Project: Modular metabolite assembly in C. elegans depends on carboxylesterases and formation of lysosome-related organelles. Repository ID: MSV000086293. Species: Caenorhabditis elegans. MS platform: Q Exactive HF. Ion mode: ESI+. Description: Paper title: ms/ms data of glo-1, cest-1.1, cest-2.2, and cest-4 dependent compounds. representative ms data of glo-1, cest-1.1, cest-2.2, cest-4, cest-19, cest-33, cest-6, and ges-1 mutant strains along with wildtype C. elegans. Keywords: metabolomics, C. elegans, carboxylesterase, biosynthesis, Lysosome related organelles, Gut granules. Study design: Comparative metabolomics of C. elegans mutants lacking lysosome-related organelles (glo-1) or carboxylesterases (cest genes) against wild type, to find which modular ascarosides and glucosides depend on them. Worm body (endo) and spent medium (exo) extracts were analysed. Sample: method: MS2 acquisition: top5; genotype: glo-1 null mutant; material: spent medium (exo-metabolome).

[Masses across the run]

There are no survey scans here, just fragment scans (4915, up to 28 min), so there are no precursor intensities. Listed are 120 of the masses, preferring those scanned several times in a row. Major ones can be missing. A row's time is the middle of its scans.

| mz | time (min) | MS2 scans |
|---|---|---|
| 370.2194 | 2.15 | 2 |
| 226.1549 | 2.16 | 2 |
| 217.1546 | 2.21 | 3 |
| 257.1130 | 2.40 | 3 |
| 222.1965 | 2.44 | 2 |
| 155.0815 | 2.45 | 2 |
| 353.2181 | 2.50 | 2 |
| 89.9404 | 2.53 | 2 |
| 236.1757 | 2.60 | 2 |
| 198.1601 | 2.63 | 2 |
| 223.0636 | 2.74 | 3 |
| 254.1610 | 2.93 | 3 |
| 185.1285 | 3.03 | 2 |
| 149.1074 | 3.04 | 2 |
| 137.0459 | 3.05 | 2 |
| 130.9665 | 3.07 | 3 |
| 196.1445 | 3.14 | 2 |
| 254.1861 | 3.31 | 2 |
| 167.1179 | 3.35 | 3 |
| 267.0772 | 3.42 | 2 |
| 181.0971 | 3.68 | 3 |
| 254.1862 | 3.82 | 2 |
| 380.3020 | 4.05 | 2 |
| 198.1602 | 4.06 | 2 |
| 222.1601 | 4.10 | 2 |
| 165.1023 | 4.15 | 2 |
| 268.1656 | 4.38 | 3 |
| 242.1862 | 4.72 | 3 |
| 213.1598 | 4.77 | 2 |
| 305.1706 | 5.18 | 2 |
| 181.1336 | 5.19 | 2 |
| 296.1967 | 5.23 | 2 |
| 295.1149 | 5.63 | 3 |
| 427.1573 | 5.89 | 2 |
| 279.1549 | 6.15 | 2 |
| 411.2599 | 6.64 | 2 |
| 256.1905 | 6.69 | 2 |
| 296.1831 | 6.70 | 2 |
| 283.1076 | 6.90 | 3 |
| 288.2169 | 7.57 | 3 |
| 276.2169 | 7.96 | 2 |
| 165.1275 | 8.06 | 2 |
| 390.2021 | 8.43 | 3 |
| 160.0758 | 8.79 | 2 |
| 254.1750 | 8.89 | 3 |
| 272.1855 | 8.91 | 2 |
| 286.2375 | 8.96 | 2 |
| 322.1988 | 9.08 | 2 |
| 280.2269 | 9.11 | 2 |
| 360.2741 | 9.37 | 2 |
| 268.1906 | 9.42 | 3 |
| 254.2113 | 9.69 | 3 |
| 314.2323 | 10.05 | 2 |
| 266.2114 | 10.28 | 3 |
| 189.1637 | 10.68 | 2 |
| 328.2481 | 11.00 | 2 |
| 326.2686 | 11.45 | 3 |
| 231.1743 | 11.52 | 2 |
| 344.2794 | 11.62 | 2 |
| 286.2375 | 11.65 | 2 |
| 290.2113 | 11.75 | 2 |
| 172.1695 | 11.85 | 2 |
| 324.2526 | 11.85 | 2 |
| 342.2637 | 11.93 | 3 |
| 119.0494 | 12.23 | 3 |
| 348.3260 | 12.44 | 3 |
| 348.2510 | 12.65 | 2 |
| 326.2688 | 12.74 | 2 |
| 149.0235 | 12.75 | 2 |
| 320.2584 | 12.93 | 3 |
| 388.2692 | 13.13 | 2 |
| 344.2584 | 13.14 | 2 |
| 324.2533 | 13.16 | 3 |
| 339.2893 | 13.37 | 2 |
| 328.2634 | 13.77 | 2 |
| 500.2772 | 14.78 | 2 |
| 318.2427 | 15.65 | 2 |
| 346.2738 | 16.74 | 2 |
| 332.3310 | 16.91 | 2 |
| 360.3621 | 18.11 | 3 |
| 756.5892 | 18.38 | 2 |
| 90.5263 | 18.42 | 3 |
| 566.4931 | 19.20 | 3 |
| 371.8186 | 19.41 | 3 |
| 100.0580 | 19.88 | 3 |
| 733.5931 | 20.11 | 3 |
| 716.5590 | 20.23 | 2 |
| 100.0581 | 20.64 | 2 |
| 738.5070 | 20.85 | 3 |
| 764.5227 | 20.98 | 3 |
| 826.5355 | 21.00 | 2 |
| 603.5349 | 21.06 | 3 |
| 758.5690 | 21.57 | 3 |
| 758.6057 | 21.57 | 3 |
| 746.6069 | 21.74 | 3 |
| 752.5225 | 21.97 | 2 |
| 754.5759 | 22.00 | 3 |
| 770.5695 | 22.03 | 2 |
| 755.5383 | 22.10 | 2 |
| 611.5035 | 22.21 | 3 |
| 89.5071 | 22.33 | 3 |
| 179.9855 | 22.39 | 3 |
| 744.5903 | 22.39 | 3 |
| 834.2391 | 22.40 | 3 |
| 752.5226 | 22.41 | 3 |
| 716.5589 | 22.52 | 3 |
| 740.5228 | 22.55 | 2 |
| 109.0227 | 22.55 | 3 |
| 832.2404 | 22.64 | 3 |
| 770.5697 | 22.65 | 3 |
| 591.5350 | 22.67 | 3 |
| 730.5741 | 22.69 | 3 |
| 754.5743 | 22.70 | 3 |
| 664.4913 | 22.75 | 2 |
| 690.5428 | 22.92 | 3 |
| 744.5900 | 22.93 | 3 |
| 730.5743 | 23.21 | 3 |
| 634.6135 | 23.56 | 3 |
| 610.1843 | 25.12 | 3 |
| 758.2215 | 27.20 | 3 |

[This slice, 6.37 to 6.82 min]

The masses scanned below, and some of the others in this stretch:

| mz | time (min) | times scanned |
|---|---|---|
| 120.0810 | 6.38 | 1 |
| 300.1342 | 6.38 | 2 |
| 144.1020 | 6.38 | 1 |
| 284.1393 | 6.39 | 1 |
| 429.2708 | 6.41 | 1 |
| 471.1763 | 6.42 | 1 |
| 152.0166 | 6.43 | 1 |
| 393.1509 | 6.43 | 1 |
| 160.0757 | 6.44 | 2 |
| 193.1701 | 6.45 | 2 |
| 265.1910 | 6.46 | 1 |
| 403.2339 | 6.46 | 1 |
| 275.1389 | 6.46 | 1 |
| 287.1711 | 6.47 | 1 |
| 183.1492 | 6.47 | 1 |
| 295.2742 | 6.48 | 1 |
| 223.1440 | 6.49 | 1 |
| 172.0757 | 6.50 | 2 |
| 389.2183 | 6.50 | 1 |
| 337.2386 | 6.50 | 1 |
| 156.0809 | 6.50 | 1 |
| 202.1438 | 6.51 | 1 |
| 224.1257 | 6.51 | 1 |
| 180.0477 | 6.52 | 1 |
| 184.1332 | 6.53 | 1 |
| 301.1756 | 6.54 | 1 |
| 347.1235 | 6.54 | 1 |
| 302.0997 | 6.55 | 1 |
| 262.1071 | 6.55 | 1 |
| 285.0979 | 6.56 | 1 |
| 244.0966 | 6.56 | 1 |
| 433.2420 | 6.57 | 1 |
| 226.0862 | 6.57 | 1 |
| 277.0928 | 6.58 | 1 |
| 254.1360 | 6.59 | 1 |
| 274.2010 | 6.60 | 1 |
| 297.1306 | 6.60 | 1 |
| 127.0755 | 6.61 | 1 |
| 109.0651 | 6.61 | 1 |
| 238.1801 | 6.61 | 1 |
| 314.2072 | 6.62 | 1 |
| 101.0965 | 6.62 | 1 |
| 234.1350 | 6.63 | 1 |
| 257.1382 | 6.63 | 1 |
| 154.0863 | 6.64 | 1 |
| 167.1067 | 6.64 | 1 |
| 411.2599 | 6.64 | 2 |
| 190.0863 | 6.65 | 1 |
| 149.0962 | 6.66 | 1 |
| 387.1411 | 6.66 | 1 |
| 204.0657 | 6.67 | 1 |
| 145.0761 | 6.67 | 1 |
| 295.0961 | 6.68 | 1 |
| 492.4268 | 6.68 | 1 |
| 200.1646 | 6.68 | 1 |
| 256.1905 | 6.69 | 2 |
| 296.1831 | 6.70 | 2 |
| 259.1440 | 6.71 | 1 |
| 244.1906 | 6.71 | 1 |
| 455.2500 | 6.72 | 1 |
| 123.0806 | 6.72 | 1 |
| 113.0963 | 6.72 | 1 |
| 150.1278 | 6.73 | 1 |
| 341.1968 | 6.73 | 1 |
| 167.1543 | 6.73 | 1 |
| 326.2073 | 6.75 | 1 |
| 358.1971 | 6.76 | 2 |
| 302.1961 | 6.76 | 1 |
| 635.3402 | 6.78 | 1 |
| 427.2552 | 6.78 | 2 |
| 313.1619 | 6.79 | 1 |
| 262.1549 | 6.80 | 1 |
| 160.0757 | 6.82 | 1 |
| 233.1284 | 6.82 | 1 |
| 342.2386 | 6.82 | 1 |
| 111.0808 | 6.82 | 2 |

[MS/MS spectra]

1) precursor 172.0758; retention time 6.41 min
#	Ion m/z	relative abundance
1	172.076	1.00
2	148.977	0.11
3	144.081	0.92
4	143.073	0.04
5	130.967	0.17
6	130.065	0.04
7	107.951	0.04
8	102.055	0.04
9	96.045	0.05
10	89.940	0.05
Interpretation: Composition C11H10NO+; not identified further. Estimated probability 0.93.
Fragment ions:
m/z 96.045 C5H6NO+ (C6H4 lost)
m/z 130.065 C9H8N+ (C2H2O lost)
m/z 144.081 C10H10N+ (CO lost)
m/z 172.076 precursor

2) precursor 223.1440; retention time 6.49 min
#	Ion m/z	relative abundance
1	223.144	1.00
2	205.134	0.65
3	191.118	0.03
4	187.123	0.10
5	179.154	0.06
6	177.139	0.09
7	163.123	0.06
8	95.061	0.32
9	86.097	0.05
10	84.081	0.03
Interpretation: Composition C12H19N2O2+; not identified further. Estimated probability 0.99.
Fragment ions:
m/z 84.081 C5H10N+
m/z 86.097 C5H12N+
m/z 95.061 C5H7N2+
m/z 163.123 C10H15N2+ (C2H4O2 lost)
m/z 177.139 C11H17N2+ (CH2O2 lost)
m/z 187.123 C12H15N2+ (2 H2O lost)
m/z 191.118 C11H15N2O+ (CH4O lost)
m/z 205.134 C12H17N2O+ (H2O lost)
m/z 223.144 precursor

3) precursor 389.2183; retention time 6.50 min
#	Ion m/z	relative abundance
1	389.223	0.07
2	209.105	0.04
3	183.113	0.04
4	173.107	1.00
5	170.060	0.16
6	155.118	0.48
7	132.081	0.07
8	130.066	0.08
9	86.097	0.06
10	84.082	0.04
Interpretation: Best ion formula, uncertain: C20H29N4O4+. Estimated probability 0.73.
Fragment ions:
m/z 84.082 C5H10N+
m/z 86.097 C5H12N+
m/z 130.066 C9H8N+
m/z 132.081 C9H10N+
m/z 155.118 C8H15N2O+
m/z 170.060 C11H8NO+
m/z 173.107 C11H13N2+
m/z 389.223 precursor

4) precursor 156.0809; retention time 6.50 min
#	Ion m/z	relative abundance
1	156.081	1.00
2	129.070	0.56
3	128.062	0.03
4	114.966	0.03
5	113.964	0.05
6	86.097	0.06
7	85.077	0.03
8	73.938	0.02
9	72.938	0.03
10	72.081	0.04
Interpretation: Composition C11H10N+; not identified further. Estimated probability 0.99.
Fragment ions:
m/z 129.070 C10H9+ (HCN lost)
m/z 156.081 precursor

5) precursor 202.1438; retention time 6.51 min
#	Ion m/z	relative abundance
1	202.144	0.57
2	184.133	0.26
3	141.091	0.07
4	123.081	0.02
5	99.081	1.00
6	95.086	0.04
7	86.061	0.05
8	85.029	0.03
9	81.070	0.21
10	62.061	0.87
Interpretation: C10H20NO3+; most likely C10H19NO3 as [M+H]+. No structure assigned. Estimated probability 0.85.
Fragment ions:
m/z 62.061 C2H8NO+
m/z 81.070 C6H9+
m/z 86.061 C4H8NO+
m/z 95.086 C7H11+
m/z 99.081 C6H11O+
m/z 141.091 C8H13O2+ (C2H7NO lost)
m/z 184.133 C10H18NO2+ (H2O lost)
m/z 202.144 precursor
Candidates for C10H19NO3 [M+H]+, with the chance of each:
CC1CCCC(CC(=O)NCCO)O1 (in silico) 10%
something else 90%

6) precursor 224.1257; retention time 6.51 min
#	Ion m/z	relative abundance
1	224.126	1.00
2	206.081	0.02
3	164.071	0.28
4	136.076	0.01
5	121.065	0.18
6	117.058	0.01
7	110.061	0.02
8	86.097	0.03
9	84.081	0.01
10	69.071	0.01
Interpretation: Comes out with scan 5, and together they fit one molecule, C10H19NO3, as [M+H]+ there and [M+Na]+ here. The ion is then C10H19NNaO3+.

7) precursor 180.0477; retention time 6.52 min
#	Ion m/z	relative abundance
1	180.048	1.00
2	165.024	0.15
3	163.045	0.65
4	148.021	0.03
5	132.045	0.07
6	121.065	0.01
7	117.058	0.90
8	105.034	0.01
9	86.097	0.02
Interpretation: C9H10NOS+; most likely C9H9NOS as [M+H]+. No structure assigned. Estimated probability 0.99. Class: Indoles and derivatives.
Fragment ions:
m/z 117.058 C8H7N+•
m/z 132.045 C8H6NO+ (CH4S lost)
m/z 163.045 C9H9NS+•
m/z 165.024 C8H7NOS+•
m/z 180.048 precursor
Candidates for C9H9NOS [M+H]+, with the chance of each:
3-methylsulfinyl-1H-indole, CS(=O)c1c[nH]c2ccccc12 15%
something else 85%

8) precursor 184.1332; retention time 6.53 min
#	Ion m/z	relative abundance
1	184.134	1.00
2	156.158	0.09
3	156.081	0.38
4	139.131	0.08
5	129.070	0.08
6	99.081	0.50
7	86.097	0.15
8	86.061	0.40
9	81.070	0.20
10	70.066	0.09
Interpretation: C10H18NO2+; most likely C10H17NO2 as [M+H]+. No structure assigned. Estimated probability 0.78.
Fragment ions:
m/z 70.066 C4H8N+
m/z 81.070 C6H9+
m/z 86.061 C4H8NO+ (C6H10O lost)
m/z 86.097 C5H12N+ (C5H6O2 lost)
m/z 99.081 C6H11O+ (C4H7NO lost)
m/z 184.134 precursor

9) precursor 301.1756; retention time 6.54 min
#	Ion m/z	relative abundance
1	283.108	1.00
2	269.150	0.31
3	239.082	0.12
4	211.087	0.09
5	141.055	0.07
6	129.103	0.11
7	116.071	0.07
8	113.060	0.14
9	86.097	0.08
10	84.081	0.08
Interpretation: Best ion formula, uncertain: C14H25N2O5+. Another ion of the same compound would help confirm this. Much of the strong signal is not assigned to this ion.

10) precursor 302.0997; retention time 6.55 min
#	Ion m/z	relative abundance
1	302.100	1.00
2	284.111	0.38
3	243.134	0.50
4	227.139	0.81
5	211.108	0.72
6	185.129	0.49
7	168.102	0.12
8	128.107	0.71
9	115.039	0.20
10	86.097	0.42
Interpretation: Fragments with one fitting formula: 128.107 C7H14NO+, 115.039 C5H7O3+, 86.097 C5H12N+.

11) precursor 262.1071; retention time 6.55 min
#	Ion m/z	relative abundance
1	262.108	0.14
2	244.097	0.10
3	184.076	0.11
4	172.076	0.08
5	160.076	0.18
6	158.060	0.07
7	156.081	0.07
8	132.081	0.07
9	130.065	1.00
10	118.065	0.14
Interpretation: Composition C14H16NO4+; not identified further. Estimated probability 1.00.
Fragment ions:
m/z 118.065 C8H8N+
m/z 130.065 C9H8N+
m/z 132.081 C9H10N+
m/z 156.081 C11H10N+
m/z 158.060 C10H8NO+
m/z 160.076 C10H10NO+
m/z 172.076 C11H10NO+ (C3H6O3 lost)
m/z 184.076 C12H10NO+ (C2H6O3 lost)
m/z 262.108 precursor

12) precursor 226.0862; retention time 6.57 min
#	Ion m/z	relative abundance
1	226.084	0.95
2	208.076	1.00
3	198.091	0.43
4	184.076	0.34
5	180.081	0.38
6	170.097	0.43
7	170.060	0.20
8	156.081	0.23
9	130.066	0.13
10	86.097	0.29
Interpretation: Losses from the precursor: H2O to 208.076, CO to 198.091, C2H2O to 184.076, CH2O2 to 180.081. Fragments with one fitting formula: 156.081 C11H10N+, 130.066 C9H8N+, 86.097 C5H12N+.

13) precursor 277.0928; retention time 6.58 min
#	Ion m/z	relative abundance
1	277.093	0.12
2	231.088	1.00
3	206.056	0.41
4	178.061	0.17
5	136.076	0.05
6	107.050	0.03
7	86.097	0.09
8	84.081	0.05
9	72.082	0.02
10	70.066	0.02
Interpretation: Losses from the precursor: CH2O2 to 231.088. Fragments with one fitting formula: 86.097 C5H12N+.

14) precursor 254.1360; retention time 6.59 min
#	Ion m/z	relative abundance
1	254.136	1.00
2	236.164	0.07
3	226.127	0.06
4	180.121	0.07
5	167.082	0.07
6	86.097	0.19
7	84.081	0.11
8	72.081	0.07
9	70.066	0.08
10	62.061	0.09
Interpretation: Fragments with one fitting formula: 86.097 C5H12N+, 84.081 C5H10N+, 72.081 C4H10N+, 70.066 C4H8N+, 62.061 C2H8NO+.

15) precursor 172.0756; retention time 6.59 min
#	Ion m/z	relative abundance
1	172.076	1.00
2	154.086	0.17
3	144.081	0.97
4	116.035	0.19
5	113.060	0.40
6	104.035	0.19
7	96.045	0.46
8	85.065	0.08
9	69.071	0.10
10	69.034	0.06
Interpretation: Composition C11H10NO+; not identified further. Estimated probability 0.98.
Fragment ions:
m/z 69.034 C4H5O+
m/z 96.045 C5H6NO+ (C6H4 lost)
m/z 144.081 C10H10N+ (CO lost)
m/z 172.076 precursor

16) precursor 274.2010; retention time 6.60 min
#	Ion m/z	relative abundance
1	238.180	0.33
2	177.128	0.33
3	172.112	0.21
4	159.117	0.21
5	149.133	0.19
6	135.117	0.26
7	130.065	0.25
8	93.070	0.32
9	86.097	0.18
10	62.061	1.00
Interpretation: C14H28NO4+; most likely C14H27NO4 as [M+H]+. No structure assigned. Estimated probability 0.88.
Fragment ions:
m/z 62.061 C2H8NO+
m/z 86.097 C5H12N+
m/z 93.070 C7H9+
m/z 130.065 C9H8N+
m/z 135.117 C10H15+
m/z 149.133 C11H17+
m/z 159.117 C12H15+
m/z 172.112 C12H14N+
m/z 177.128 C12H17O+

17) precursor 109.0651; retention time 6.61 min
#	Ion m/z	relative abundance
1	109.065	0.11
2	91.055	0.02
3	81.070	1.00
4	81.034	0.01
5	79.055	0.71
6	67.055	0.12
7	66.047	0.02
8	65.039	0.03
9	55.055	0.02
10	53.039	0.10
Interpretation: Composition C7H9O+; not identified further. Estimated probability 1.00.
Fragment ions:
m/z 53.039 C4H5+ (C3H4O lost)
m/z 67.055 C5H7+ (C2H2O lost)
m/z 79.055 C6H7+ (CH2O lost)
m/z 81.070 C6H9+ (CO lost)
m/z 109.065 precursor

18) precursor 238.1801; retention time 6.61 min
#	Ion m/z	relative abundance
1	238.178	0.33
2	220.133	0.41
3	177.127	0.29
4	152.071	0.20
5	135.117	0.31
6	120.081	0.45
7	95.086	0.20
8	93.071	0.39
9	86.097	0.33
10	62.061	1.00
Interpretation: Comes out with scan 16, and together they fit one molecule, C14H27NO4, as [M+H]+ there and [M+H-2H2O]+ here. Going by this scan only: Level 3: NAE 12:3 | C14H23NO2 | [M+H]+.
Fragment ions:
m/z 62.061 C2H8NO+
m/z 93.071 C7H9+
m/z 95.086 C7H11+
m/z 120.081 C8H10N+
m/z 135.117 C10H15+
m/z 152.071 C8H10NO2+ (C6H14 lost)
m/z 177.127 C12H17O+ (C2H7NO lost)

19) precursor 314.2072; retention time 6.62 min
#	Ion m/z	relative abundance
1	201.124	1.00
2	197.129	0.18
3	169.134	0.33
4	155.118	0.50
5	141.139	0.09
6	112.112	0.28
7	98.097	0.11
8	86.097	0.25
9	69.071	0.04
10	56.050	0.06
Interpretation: C15H28N3O4+; most likely C15H27N3O4 as [M+H]+. No structure assigned. Estimated probability 0.70.
Fragment ions:
m/z 56.050 C3H6N+
m/z 86.097 C5H12N+
m/z 98.097 C6H12N+
m/z 112.112 C7H14N+
m/z 141.139 C8H17N2+
m/z 155.118 C8H15N2O+
m/z 169.134 C9H17N2O+
m/z 197.129 C10H17N2O2+
m/z 201.124 C9H17N2O3+

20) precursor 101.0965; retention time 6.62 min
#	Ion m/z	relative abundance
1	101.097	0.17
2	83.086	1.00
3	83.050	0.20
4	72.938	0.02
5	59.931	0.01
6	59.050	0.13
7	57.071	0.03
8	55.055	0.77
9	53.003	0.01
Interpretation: C6H13O+; most likely C6H12O as [M+H]+. No structure assigned. Estimated probability 0.73.
Fragment ions:
m/z 55.055 C4H7+ (C2H6O lost)
m/z 59.050 C3H7O+ (C3H6 lost)
m/z 83.086 C6H11+ (H2O lost)
m/z 101.097 precursor

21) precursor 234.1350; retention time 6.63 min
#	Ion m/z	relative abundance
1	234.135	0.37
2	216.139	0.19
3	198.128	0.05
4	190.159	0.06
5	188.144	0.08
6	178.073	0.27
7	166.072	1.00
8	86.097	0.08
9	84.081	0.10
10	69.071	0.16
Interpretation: C11H16N5O+; most likely C11H15N5O as [M+H]+. No structure assigned. Estimated probability 0.98.
Fragment ions:
m/z 69.071 C5H9+
m/z 84.081 C5H10N+
m/z 86.097 C5H12N+
m/z 166.072 C6H8N5O+ (C5H8 lost)
m/z 178.073 C7H8N5O+ (C4H8 lost)
m/z 234.135 precursor

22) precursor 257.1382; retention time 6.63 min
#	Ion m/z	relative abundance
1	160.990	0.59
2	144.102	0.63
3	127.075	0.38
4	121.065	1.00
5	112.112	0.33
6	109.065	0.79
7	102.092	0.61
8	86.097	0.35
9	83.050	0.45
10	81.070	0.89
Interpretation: Fragments with one fitting formula: 127.075 C7H11O2+, 121.065 C8H9O+, 112.112 C7H14N+, 109.065 C7H9O+, 102.092 C5H12NO+, 86.097 C5H12N+, 83.050 C5H7O+, 81.070 C6H9+.

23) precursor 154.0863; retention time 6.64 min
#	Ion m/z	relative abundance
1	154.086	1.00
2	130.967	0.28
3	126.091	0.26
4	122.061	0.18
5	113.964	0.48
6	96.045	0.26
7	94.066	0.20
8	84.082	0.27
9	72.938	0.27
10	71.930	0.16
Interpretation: Composition C8H12NO2+; not identified further.

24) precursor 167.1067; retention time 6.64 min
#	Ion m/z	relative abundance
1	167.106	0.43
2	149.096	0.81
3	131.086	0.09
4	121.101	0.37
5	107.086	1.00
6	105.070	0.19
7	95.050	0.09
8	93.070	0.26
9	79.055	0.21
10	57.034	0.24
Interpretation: Composition C10H15O2+; not identified further. Estimated probability 1.00.
Fragment ions:
m/z 57.034 C3H5O+
m/z 79.055 C6H7+ (C4H8O2 lost)
m/z 93.070 C7H9+ (C3H6O2 lost)
m/z 95.050 C6H7O+ (C4H8O lost)
m/z 105.070 C8H9+ (C2H6O2 lost)
m/z 107.086 C8H11+ (C2H4O2 lost)
m/z 121.101 C9H13+ (CH2O2 lost)
m/z 131.086 C10H11+ (2 H2O lost)
m/z 149.096 C10H13O+ (H2O lost)
m/z 167.106 precursor

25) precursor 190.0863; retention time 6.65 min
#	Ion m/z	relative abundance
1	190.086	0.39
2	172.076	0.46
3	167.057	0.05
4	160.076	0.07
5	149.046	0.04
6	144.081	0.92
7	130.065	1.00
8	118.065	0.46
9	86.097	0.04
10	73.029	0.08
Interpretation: C11H12NO2+; most likely C11H11NO2 as [M+H]+. No structure assigned. Estimated probability 0.90.
Fragment ions:
m/z 73.029 C3H5O2+
m/z 118.065 C8H8N+ (C3H4O2 lost)
m/z 130.065 C9H8N+ (C2H4O2 lost)
m/z 144.081 C10H10N+ (CH2O2 lost)
m/z 160.076 C10H10NO+ (CH2O lost)
m/z 172.076 C11H10NO+ (H2O lost)
m/z 190.086 precursor
Candidates for C11H11NO2 [M+H]+, with the chance of each:
2-hydroxy-3-(1H-indol-3-yl)propanal, O=CC(O)Cc1c[nH]c2ccccc12 16%
2-hydroxy-3-(1H-indol-2-yl)propanal, O=CC(O)Cc1cc2ccccc2[nH]1 5%
something else 79%

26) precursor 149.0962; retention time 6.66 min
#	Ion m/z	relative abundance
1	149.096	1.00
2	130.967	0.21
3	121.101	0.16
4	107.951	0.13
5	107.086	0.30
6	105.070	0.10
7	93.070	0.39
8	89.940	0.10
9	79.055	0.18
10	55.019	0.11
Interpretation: Composition C10H13O+; not identified further. Estimated probability 1.00.
Fragment ions:
m/z 55.019 C3H3O+ (C7H10 lost)
m/z 79.055 C6H7+ (C4H6O lost)
m/z 93.070 C7H9+ (C3H4O lost)
m/z 105.070 C8H9+ (C2H4O lost)
m/z 107.086 C8H11+ (C2H2O lost)
m/z 121.101 C9H13+ (CO lost)
m/z 149.096 precursor
Candidates for C10H14O2 [M+H-H2O]+, with the chance of each:
4-cyclohexa-1,5-dien-1-ylbutanoic acid, O=C(O)CCCC1=CCCC=C1 4%
something else 96%

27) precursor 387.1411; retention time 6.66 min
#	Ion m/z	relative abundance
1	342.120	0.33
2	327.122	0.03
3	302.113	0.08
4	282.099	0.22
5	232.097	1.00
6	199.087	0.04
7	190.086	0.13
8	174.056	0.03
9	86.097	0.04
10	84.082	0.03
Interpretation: Losses from the precursor: CH3NO to 342.120.

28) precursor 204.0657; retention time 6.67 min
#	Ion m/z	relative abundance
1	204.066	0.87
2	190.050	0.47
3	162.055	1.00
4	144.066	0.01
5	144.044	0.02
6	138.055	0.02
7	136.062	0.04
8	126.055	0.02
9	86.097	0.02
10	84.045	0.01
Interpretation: C11H10NO3+; most likely C11H9NO3 as [M+H]+. No structure assigned. Estimated probability 0.97.
Fragment ions:
m/z 162.055 C9H8NO2+ (C2H2O lost)
m/z 190.050 C10H8NO3+ (CH2 lost)
m/z 204.066 precursor
Candidates for C11H9NO3 [M+H]+, with the chance of each:
methyl 4-oxo-1H-quinoline-2-carboxylate, COC(=O)c1cc(=O)c2ccccc2[nH]1 13%
something else 87%

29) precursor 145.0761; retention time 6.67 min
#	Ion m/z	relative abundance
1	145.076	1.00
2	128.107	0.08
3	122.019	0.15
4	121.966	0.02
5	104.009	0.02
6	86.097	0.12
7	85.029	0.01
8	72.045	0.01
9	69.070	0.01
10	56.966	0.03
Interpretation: Composition C9H9N2+; not identified further. May be an in-source fragment.

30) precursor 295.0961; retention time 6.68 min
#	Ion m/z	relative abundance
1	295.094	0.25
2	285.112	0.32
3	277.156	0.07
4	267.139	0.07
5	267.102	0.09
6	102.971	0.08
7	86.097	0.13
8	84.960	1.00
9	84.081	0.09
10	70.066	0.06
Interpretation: Likely calcium adduct ion: CaC12H19N2O4+. Estimated probability 0.51.

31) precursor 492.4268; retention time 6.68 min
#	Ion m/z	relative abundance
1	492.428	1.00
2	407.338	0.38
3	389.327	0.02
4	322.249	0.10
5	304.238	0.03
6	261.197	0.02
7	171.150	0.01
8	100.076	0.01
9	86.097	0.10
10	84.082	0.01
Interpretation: Fragments with one fitting formula: 86.097 C5H12N+. Formula candidates: C27H58NO6+, score 0.49.

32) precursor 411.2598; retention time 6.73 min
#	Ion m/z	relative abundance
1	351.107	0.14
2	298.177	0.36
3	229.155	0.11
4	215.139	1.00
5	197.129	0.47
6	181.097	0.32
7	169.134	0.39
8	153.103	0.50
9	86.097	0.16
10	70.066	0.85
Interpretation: C20H35N4O5+; most likely C20H34N4O5 as [M+H]+. No structure assigned. Estimated probability 0.97.
Fragment ions:
m/z 70.066 C4H8N+
m/z 86.097 C5H12N+
m/z 153.103 C8H13N2O+
m/z 169.134 C9H17N2O+
m/z 181.097 C9H13N2O2+
m/z 197.129 C10H17N2O2+
m/z 215.139 C10H19N2O3+
m/z 229.155 C11H21N2O3+
m/z 298.177 C14H24N3O4+

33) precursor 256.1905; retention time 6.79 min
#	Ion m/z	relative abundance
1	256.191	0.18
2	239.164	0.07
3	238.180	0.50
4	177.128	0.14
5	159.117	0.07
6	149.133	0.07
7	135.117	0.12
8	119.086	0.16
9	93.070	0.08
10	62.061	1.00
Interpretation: Tentatively the lipid NAE 12:2;O (C14H25NO3, [M+H]+). Estimated probability 0.51.
Fragment ions:
m/z 62.061 C2H8NO+
m/z 93.070 C7H9+
m/z 119.086 C9H11+
m/z 135.117 C10H15+
m/z 149.133 C11H17+
m/z 159.117 C12H15+
m/z 177.128 C12H17O+
m/z 238.180 C14H24NO2+ (H2O lost)
m/z 256.191 precursor

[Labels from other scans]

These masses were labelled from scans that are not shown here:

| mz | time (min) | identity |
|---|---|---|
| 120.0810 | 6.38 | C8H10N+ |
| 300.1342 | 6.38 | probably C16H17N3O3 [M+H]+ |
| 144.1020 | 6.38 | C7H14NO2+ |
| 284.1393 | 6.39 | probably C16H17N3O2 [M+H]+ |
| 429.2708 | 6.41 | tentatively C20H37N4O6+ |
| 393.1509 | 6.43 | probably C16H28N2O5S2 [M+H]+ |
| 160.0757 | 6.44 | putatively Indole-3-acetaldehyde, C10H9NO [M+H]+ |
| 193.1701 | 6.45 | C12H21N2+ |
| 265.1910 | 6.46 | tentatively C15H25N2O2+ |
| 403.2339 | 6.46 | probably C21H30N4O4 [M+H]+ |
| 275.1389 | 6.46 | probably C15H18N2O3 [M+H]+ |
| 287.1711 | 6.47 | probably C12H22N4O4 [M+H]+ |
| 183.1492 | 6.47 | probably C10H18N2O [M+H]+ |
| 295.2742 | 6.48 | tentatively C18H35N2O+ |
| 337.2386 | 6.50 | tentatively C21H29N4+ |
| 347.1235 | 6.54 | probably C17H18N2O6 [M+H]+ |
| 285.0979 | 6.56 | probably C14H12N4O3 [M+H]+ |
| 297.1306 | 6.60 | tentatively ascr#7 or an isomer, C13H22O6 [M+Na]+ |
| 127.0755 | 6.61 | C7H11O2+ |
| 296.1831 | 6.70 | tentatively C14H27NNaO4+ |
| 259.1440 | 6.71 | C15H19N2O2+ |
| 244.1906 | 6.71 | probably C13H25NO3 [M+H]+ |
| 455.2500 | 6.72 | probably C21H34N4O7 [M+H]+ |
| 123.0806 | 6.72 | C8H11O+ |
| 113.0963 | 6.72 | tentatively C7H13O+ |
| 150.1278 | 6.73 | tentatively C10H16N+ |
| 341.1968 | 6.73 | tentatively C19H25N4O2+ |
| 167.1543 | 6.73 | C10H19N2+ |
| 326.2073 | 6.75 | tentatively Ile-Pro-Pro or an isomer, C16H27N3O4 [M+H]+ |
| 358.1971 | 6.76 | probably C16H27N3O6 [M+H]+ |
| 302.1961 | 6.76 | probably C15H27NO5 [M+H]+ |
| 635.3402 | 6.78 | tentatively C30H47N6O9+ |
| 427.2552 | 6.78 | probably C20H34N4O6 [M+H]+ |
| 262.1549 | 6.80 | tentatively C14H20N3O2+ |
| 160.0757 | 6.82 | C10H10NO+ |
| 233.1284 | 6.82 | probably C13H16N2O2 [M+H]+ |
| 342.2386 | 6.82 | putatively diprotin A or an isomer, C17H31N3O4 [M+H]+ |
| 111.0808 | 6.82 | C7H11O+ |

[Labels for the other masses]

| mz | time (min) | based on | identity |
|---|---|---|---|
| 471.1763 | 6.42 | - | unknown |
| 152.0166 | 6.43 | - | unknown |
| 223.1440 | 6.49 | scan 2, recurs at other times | C12H19N2O2+ (perhaps background, or a peak's tail) |
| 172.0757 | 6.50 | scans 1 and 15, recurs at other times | C11H10NO+ (perhaps background, or a peak's tail) |
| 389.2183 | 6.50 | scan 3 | tentatively C20H29N4O4+ |
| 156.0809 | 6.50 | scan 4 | C11H10N+ |
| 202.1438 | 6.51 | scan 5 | probably C10H19NO3 [M+H]+ |
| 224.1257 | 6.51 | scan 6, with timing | probably [M+Na]+ of the molecule that gives 202.1438 (C10H19NO3) |
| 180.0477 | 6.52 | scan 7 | probably C9H9NOS [M+H]+ |
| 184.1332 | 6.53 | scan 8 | probably C10H17NO2 [M+H]+ |
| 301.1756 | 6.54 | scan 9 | tentatively C14H25N2O5+ (the spectrum may be mixed) |
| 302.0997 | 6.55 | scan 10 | unknown |
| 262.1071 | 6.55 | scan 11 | C14H16NO4+ |
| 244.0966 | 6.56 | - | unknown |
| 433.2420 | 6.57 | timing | probably [M+Na]+ of the molecule that gives 411.2599 (C20H34N4O5) |
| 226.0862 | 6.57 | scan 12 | unknown |
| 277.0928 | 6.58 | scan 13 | unknown |
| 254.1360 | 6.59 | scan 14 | unknown |
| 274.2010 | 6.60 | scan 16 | probably C14H27NO4 [M+H]+ |
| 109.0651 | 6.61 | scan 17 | C7H9O+ |
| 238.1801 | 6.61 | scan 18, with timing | NAE 12:3, C14H23NO2 [M+H]+, though it may just be [M+H-H2O]+ of the molecule that gives 256.1905 (tentatively NAE 12:2;O) |
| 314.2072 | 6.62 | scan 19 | probably C15H27N3O4 [M+H]+ |
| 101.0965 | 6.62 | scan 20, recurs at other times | probably C6H12O [M+H]+ (perhaps background, or a peak's tail) |
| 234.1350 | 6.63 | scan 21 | probably C11H15N5O [M+H]+ |
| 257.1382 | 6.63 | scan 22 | unknown |
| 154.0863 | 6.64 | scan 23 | probably C8H12NO2+ |
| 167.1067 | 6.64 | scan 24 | C10H15O2+ |
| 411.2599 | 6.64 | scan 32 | probably C20H34N4O5 [M+H]+ |
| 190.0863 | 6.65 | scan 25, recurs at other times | probably C11H11NO2 [M+H]+ (perhaps background, or a peak's tail) |
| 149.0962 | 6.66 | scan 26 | C10H13O+ |
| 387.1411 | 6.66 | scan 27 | unknown |
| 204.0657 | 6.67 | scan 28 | probably C11H9NO3 [M+H]+ |
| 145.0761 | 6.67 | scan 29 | probably C9H9N2+ |
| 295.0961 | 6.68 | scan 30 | probably a calcium adduct ion |
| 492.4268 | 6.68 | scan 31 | unknown |
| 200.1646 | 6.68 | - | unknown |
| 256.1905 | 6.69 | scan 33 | tentatively NAE 12:2;O, C14H25NO3 [M+H]+ |
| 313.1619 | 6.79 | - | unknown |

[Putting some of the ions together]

- At 6.51 min, 2 masses probably come from one molecule, C10H19NO3: 202.1438 [M+H]+ and 224.1257 [M+Na]+.
- At 6.64 min, 2 masses probably come from one molecule, C20H34N4O5: 411.2599 [M+H]+ and 433.2420 [M+Na]+.